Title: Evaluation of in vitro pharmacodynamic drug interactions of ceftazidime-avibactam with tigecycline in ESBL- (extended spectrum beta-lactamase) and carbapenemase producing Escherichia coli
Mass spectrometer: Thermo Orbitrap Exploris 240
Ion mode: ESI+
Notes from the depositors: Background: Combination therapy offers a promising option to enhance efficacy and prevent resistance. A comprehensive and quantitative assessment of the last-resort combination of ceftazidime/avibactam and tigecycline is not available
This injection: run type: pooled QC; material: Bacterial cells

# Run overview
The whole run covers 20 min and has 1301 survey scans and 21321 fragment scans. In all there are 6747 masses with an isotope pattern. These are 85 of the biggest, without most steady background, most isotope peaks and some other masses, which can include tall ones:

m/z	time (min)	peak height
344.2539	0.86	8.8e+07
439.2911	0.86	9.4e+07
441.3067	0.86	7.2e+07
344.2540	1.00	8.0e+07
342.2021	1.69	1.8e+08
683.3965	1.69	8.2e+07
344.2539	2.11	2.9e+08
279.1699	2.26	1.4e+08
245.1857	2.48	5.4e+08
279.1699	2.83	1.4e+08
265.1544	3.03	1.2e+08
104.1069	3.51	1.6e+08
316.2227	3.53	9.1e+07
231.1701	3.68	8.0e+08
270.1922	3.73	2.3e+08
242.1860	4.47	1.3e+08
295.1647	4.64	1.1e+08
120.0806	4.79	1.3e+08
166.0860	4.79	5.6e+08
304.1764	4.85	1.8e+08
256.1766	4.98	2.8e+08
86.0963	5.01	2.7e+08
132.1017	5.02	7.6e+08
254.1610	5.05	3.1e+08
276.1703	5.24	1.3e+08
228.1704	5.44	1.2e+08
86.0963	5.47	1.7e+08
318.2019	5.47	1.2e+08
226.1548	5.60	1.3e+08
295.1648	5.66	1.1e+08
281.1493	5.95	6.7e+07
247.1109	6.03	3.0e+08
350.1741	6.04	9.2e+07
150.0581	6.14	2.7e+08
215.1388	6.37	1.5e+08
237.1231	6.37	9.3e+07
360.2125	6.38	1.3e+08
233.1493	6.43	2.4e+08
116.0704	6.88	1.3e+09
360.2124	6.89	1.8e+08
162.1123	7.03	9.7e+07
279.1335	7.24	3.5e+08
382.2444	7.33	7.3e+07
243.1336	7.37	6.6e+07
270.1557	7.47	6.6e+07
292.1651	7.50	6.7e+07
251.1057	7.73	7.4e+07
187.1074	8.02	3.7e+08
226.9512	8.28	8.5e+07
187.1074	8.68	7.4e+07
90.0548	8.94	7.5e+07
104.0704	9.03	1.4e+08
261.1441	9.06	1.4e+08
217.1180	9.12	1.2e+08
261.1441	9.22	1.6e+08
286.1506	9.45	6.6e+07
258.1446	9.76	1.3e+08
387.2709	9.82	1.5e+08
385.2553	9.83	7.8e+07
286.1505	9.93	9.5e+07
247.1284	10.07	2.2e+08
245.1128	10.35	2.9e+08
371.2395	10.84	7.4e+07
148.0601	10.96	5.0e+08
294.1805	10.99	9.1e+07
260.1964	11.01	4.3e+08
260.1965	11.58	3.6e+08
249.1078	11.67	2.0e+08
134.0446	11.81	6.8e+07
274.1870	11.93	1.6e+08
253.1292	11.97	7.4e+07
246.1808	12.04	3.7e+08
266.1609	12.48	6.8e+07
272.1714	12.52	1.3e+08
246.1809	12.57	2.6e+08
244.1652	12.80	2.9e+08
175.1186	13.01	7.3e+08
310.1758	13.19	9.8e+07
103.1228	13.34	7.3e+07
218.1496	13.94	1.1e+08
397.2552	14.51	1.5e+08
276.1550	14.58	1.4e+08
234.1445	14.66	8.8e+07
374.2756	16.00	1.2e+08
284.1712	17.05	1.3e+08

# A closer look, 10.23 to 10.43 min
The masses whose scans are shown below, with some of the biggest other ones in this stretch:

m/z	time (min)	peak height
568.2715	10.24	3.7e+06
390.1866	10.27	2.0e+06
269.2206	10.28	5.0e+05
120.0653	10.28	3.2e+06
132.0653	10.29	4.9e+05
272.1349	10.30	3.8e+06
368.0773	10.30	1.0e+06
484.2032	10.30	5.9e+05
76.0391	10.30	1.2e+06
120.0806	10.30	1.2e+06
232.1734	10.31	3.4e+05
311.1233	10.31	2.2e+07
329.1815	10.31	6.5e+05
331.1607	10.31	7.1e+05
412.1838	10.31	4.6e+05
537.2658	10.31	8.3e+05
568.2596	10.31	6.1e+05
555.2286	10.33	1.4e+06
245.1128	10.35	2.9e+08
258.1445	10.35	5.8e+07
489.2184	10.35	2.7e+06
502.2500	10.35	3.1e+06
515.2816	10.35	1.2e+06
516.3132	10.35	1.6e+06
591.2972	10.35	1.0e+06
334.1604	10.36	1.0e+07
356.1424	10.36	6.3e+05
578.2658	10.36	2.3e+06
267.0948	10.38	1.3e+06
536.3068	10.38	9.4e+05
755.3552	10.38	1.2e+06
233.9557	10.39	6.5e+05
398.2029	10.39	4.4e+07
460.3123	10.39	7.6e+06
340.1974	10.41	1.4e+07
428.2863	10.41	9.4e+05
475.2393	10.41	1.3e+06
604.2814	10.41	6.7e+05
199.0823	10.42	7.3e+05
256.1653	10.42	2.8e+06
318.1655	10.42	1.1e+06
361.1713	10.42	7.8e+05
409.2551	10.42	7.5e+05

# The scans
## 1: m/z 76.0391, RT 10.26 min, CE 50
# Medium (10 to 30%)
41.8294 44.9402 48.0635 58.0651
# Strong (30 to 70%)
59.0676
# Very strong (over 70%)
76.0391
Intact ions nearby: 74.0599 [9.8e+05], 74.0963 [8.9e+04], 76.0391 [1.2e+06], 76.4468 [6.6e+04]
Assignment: Ion formula probably C2H6NO2+.

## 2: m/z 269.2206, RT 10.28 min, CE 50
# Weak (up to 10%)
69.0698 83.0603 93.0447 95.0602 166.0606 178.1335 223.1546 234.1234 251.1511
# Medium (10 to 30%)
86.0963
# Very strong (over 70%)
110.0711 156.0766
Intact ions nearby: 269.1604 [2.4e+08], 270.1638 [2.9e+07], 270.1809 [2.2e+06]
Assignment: Fragments with one fitting formula: 95.0602 C5H7N2+, 86.0963 C5H12N+. The spectrum may be mixed.

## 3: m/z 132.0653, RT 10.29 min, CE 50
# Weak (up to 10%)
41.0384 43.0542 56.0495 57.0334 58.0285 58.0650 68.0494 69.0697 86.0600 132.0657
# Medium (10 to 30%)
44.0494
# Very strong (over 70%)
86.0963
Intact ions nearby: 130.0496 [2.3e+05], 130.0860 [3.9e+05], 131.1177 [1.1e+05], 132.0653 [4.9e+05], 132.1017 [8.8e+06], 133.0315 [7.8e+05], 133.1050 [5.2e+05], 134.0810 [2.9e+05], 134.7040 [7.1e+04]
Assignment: The ion is C5H10NO3+. Some main peaks are unassigned, so the spectrum may be mixed. The spectrum may be mixed.

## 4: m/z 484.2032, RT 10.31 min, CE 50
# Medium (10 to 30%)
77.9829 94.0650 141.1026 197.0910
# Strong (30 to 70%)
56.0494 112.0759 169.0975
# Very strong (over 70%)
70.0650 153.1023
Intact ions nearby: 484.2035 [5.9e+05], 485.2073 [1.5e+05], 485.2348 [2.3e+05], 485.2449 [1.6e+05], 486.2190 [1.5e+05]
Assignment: Fragments with one fitting formula: 169.0975 C8H13N2O2+, 153.1023 C8H13N2O+, 141.1026 C7H13N2O+, 112.0759 C6H10NO+, 94.0650 C6H8N+, 70.0650 C4H8N+, 56.0494 C3H6N+. Formula candidates: C20H30N5O9+, score 0.14.

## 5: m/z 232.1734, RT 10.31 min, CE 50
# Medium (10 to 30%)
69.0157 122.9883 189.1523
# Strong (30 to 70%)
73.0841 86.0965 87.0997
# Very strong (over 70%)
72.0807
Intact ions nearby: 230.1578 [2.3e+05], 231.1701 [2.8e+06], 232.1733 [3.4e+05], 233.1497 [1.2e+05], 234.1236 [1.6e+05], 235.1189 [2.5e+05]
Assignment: Tentatively ValylIsoleucine, CCC(C)C(NC(=O)C(N)C(C)C)C(=O)O or a related isomer (C11H22N2O3, [M+H]+). Likely class: Carboxylic acids and derivatives. What was isolated is the M+1 isotope of that ion.

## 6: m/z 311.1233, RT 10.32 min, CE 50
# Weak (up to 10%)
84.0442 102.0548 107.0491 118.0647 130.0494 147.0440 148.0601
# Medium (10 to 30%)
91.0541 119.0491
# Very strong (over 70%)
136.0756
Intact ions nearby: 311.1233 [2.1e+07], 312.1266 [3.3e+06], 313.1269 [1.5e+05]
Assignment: Likely tyrosylglutamic acid, NC(Cc1ccc(O)cc1)C(=O)NC(CCC(=O)O)C(=O)O or a close isomer (C14H18N2O6, [M+H]+). Likely class: Carboxylic acids and derivatives.
Peak assignments:
  148.0601 C5H10NO4+
  136.0756 C8H10NO+
  119.0491 C8H7O+
  91.0541 C7H7+
  84.0442 C4H6NO+

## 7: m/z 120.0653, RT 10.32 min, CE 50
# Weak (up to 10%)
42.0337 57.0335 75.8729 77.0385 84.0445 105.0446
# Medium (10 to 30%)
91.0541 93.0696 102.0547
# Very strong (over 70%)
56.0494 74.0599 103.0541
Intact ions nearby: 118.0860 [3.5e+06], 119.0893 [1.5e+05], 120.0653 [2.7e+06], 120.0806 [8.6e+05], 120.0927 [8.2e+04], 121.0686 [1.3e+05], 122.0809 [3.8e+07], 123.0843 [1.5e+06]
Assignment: The ion is C4H10NO3+. Likely class: Carboxylic acids and derivatives.
Peak assignments:
  102.0547 C4H8NO2+
  84.0445 C4H6NO+
  74.0599 C3H8NO+
  57.0335 C3H5O+
  56.0494 C3H6N+

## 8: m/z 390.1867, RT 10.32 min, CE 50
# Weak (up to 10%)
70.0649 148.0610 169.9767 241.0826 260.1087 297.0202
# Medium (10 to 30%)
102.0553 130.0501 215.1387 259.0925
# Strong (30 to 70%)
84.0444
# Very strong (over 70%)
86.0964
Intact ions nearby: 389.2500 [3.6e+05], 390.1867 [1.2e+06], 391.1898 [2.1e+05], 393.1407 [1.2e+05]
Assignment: Tentatively Leu-Glu-Glu, CC(C)CC(N)C(=O)NC(CCC(=O)O)C(=O)NC(CCC(=O)O)C(=O)O or a related isomer (C16H27N3O8, [M+H]+).
Chance of each structure for C16H27N3O8 [M+H]+:
  Leu-Glu-Glu, CC(C)CC(N)C(=O)NC(CCC(=O)O)C(=O)NC(CCC(=O)O)C(=O)O: 0.40
  Ile-Glu-Glu, CCC(C)C(N)C(=O)NC(CCC(=O)O)C(=O)NC(CCC(=O)O)C(=O)O: 0.06
  not listed: 0.54
Peak assignments:
  260.1087 C6H18N3O8+
  259.0925 C10H15N2O6+
  241.0826 C10H13N2O5+
  215.1387 C10H19N2O3+
  148.0610 C5H10NO4+
  130.0501 C5H8NO3+
  102.0553 C4H8NO2+
  86.0964 C5H12N+
  84.0444 C4H6NO+
  70.0649 C4H8N+

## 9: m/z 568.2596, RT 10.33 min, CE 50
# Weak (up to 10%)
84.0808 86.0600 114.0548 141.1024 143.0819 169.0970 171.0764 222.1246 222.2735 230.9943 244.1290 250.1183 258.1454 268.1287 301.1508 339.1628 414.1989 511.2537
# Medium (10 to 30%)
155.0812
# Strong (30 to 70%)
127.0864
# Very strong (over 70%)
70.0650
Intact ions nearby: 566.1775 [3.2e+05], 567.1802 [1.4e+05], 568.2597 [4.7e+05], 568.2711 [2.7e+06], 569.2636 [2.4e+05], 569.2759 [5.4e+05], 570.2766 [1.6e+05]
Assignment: Fragments with one fitting formula: 155.0812 C7H11N2O2+, 127.0864 C6H11N2O+, 86.0600 C4H8NO+, 70.0650 C4H8N+. The spectrum may be mixed.

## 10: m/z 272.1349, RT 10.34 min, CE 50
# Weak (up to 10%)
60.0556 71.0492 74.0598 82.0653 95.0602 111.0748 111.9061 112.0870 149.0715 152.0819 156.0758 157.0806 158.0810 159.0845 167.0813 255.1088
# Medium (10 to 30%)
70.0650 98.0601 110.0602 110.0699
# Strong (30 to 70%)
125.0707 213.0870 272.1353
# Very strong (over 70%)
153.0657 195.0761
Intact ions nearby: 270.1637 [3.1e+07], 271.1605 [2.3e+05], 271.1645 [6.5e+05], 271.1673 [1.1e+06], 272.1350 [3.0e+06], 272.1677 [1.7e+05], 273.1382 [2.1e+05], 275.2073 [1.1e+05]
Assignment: Ion C10H18N5O4+, likely [M+H]+ of C10H17N5O4; structure open. Likely class: Carboxylic acids and derivatives.
Chance of each structure for C10H17N5O4 [M+H]+:
  cyclo(L-arginyl-aspartyl), N=C(N)NCCCC1NC(=O)C(CC(=O)O)NC1=O: 0.39
  not listed: 0.61
Peak assignments:
  272.1353 C10H18N5O4+ (precursor)
  255.1088 C10H15N4O4+
  213.0870 C9H13N2O4+
  195.0761 C9H11N2O3+
  153.0657 C7H9N2O2+
  152.0819 C7H10N3O+
  125.0707 C6H9N2O+
  110.0602 C6H8NO+
  98.0601 C5H8NO+
  82.0653 C5H8N+
  71.0492 C4H7O+
  70.0650 C4H8N+

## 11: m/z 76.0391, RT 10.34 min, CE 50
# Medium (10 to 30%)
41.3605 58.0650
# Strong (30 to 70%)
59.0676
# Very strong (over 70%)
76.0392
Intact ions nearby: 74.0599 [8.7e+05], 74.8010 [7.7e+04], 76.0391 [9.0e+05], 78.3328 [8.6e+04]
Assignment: Ion formula probably C2H6NO2+.

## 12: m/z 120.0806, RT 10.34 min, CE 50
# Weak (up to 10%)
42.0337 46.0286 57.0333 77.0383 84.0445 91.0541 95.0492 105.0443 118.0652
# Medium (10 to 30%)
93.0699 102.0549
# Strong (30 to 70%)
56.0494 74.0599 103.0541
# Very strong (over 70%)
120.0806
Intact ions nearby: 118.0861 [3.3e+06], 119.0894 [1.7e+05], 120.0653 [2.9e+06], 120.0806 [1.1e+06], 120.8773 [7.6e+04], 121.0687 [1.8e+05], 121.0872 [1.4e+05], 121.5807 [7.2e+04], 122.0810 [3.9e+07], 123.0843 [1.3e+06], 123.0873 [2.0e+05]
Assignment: The ion is C8H10N+. The spectrum may be mixed.
Peak assignments:
  120.0806 C8H10N+ (precursor)
  103.0541 C8H7+
  93.0699 C7H9+
  91.0541 C7H7+
  77.0383 C6H5+
  56.0494 C3H6N+

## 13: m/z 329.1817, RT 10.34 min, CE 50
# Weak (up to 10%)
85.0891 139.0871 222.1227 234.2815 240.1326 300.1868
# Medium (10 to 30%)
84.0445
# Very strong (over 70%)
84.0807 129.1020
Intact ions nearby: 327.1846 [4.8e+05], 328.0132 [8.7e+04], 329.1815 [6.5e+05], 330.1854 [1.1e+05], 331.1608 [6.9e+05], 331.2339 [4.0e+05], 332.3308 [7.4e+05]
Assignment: The ion is C14H25N4O5+.
Peak assignments:
  222.1227 C11H16N3O2+
  139.0871 C7H11N2O+
  129.1020 C6H13N2O+
  84.0807 C5H10N+
  84.0445 C4H6NO+

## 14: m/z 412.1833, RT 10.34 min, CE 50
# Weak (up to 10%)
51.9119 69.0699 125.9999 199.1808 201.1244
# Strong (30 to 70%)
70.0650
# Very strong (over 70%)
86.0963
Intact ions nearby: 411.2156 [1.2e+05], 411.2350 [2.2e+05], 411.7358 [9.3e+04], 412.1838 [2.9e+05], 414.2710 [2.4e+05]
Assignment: Ion formula probably C15H31N3O8P+.
Peak assignments:
  199.1808 C11H23N2O+
  86.0963 C5H12N+
  70.0650 C4H8N+
  69.0699 C5H9+

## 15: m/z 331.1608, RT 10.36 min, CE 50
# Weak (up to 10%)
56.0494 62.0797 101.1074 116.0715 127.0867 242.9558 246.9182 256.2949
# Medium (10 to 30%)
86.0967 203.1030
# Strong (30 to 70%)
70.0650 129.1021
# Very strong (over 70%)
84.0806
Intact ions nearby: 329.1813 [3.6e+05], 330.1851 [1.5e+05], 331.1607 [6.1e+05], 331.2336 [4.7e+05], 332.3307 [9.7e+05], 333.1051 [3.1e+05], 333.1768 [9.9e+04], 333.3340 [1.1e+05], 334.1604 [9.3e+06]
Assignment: Ion C13H23N4O6+, likely [M+H]+ of C13H22N4O6; structure open.
Peak assignments:
  203.1030 C8H15N2O4+
  129.1021 C6H13N2O+
  127.0867 C6H11N2O+
  101.1074 C5H13N2+
  86.0967 C5H12N+
  84.0806 C5H10N+
  70.0650 C4H8N+
  56.0494 C3H6N+

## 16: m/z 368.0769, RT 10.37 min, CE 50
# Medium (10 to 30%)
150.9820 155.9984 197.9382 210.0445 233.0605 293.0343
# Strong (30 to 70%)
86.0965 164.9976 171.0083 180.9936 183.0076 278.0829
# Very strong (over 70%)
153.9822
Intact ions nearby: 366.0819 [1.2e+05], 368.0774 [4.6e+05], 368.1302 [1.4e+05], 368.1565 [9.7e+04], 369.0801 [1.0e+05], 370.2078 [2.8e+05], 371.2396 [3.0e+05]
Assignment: Mass differences fit C8H13NO5 to 164.9976. Fragments with one fitting formula: 86.0965 C5H12N+.

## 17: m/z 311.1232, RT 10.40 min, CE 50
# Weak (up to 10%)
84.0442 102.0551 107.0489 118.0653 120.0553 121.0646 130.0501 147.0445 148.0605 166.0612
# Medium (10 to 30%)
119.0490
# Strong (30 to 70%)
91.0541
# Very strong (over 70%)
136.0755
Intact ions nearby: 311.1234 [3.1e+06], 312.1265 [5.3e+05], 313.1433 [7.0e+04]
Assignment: Likely tyrosylglutamic acid, NC(Cc1ccc(O)cc1)C(=O)NC(CCC(=O)O)C(=O)O or a close isomer (C14H18N2O6, [M+H]+). Likely class: Carboxylic acids and derivatives.
Peak assignments:
  148.0605 C5H10NO4+
  136.0755 C8H10NO+
  119.0490 C8H7O+
  91.0541 C7H7+
  84.0442 C4H6NO+

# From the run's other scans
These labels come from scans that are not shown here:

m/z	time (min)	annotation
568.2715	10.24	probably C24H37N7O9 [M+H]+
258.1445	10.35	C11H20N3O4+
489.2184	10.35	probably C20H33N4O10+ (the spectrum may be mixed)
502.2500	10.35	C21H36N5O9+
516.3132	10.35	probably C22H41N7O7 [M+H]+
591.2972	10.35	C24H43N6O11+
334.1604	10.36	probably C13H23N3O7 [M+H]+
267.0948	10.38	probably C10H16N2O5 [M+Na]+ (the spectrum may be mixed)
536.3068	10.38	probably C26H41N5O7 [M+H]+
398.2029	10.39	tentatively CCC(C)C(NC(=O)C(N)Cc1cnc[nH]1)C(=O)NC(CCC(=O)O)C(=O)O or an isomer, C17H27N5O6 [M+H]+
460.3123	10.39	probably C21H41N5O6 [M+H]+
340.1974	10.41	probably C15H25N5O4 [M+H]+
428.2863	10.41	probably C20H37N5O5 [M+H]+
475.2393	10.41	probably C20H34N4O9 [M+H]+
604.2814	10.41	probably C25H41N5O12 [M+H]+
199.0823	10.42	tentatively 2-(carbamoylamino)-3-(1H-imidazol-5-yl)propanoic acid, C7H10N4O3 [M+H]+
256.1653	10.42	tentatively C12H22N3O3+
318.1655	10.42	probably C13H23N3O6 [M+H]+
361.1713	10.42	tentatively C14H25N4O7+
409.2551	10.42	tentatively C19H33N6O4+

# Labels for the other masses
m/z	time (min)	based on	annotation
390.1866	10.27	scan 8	tentatively Leu-Glu-Glu or an isomer, C16H27N3O8 [M+H]+
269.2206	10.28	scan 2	unlabelled
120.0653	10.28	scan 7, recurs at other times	C4H10NO3+ (perhaps background, or a peak's tail)
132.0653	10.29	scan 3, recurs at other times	probably C5H10NO3+ (the spectrum may be mixed) (perhaps background, or a peak's tail)
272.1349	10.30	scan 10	probably C10H17N5O4 [M+H]+
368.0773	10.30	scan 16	unlabelled
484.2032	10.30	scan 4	unlabelled
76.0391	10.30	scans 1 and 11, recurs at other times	tentatively C2H6NO2+ (perhaps background, or a peak's tail)
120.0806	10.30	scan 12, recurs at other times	C8H10N+ (the spectrum may be mixed) (perhaps background, or a peak's tail)
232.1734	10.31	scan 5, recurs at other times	perhaps an isotope peak of C11H23N2O3+ (perhaps background, or a peak's tail)
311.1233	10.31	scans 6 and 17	likely tyrosylglutamic acid or an isomer, C14H18N2O6 [M+H]+
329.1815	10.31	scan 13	C14H25N4O5+
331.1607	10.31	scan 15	probably C13H22N4O6 [M+H]+
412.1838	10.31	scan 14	tentatively C15H31N3O8P+
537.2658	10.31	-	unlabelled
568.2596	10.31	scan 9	unlabelled
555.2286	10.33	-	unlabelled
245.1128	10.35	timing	probably [M+H]+ of the molecule that gives 267.0948 (C10H16N2O5)
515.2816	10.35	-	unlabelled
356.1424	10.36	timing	probably [M+Na]+ of the molecule that gives 334.1604 (C13H23N3O7)
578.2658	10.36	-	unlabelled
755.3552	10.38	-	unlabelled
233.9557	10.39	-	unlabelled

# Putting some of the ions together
- At 10.36 min, 2 masses probably come from one molecule, C13H23N3O7: 334.1604 [M+H]+ and 356.1424 [M+Na]+.
- At 10.38 min, 2 masses probably come from one molecule, C10H16N2O5: 267.0948 [M+Na]+ and 245.1128 [M+H]+.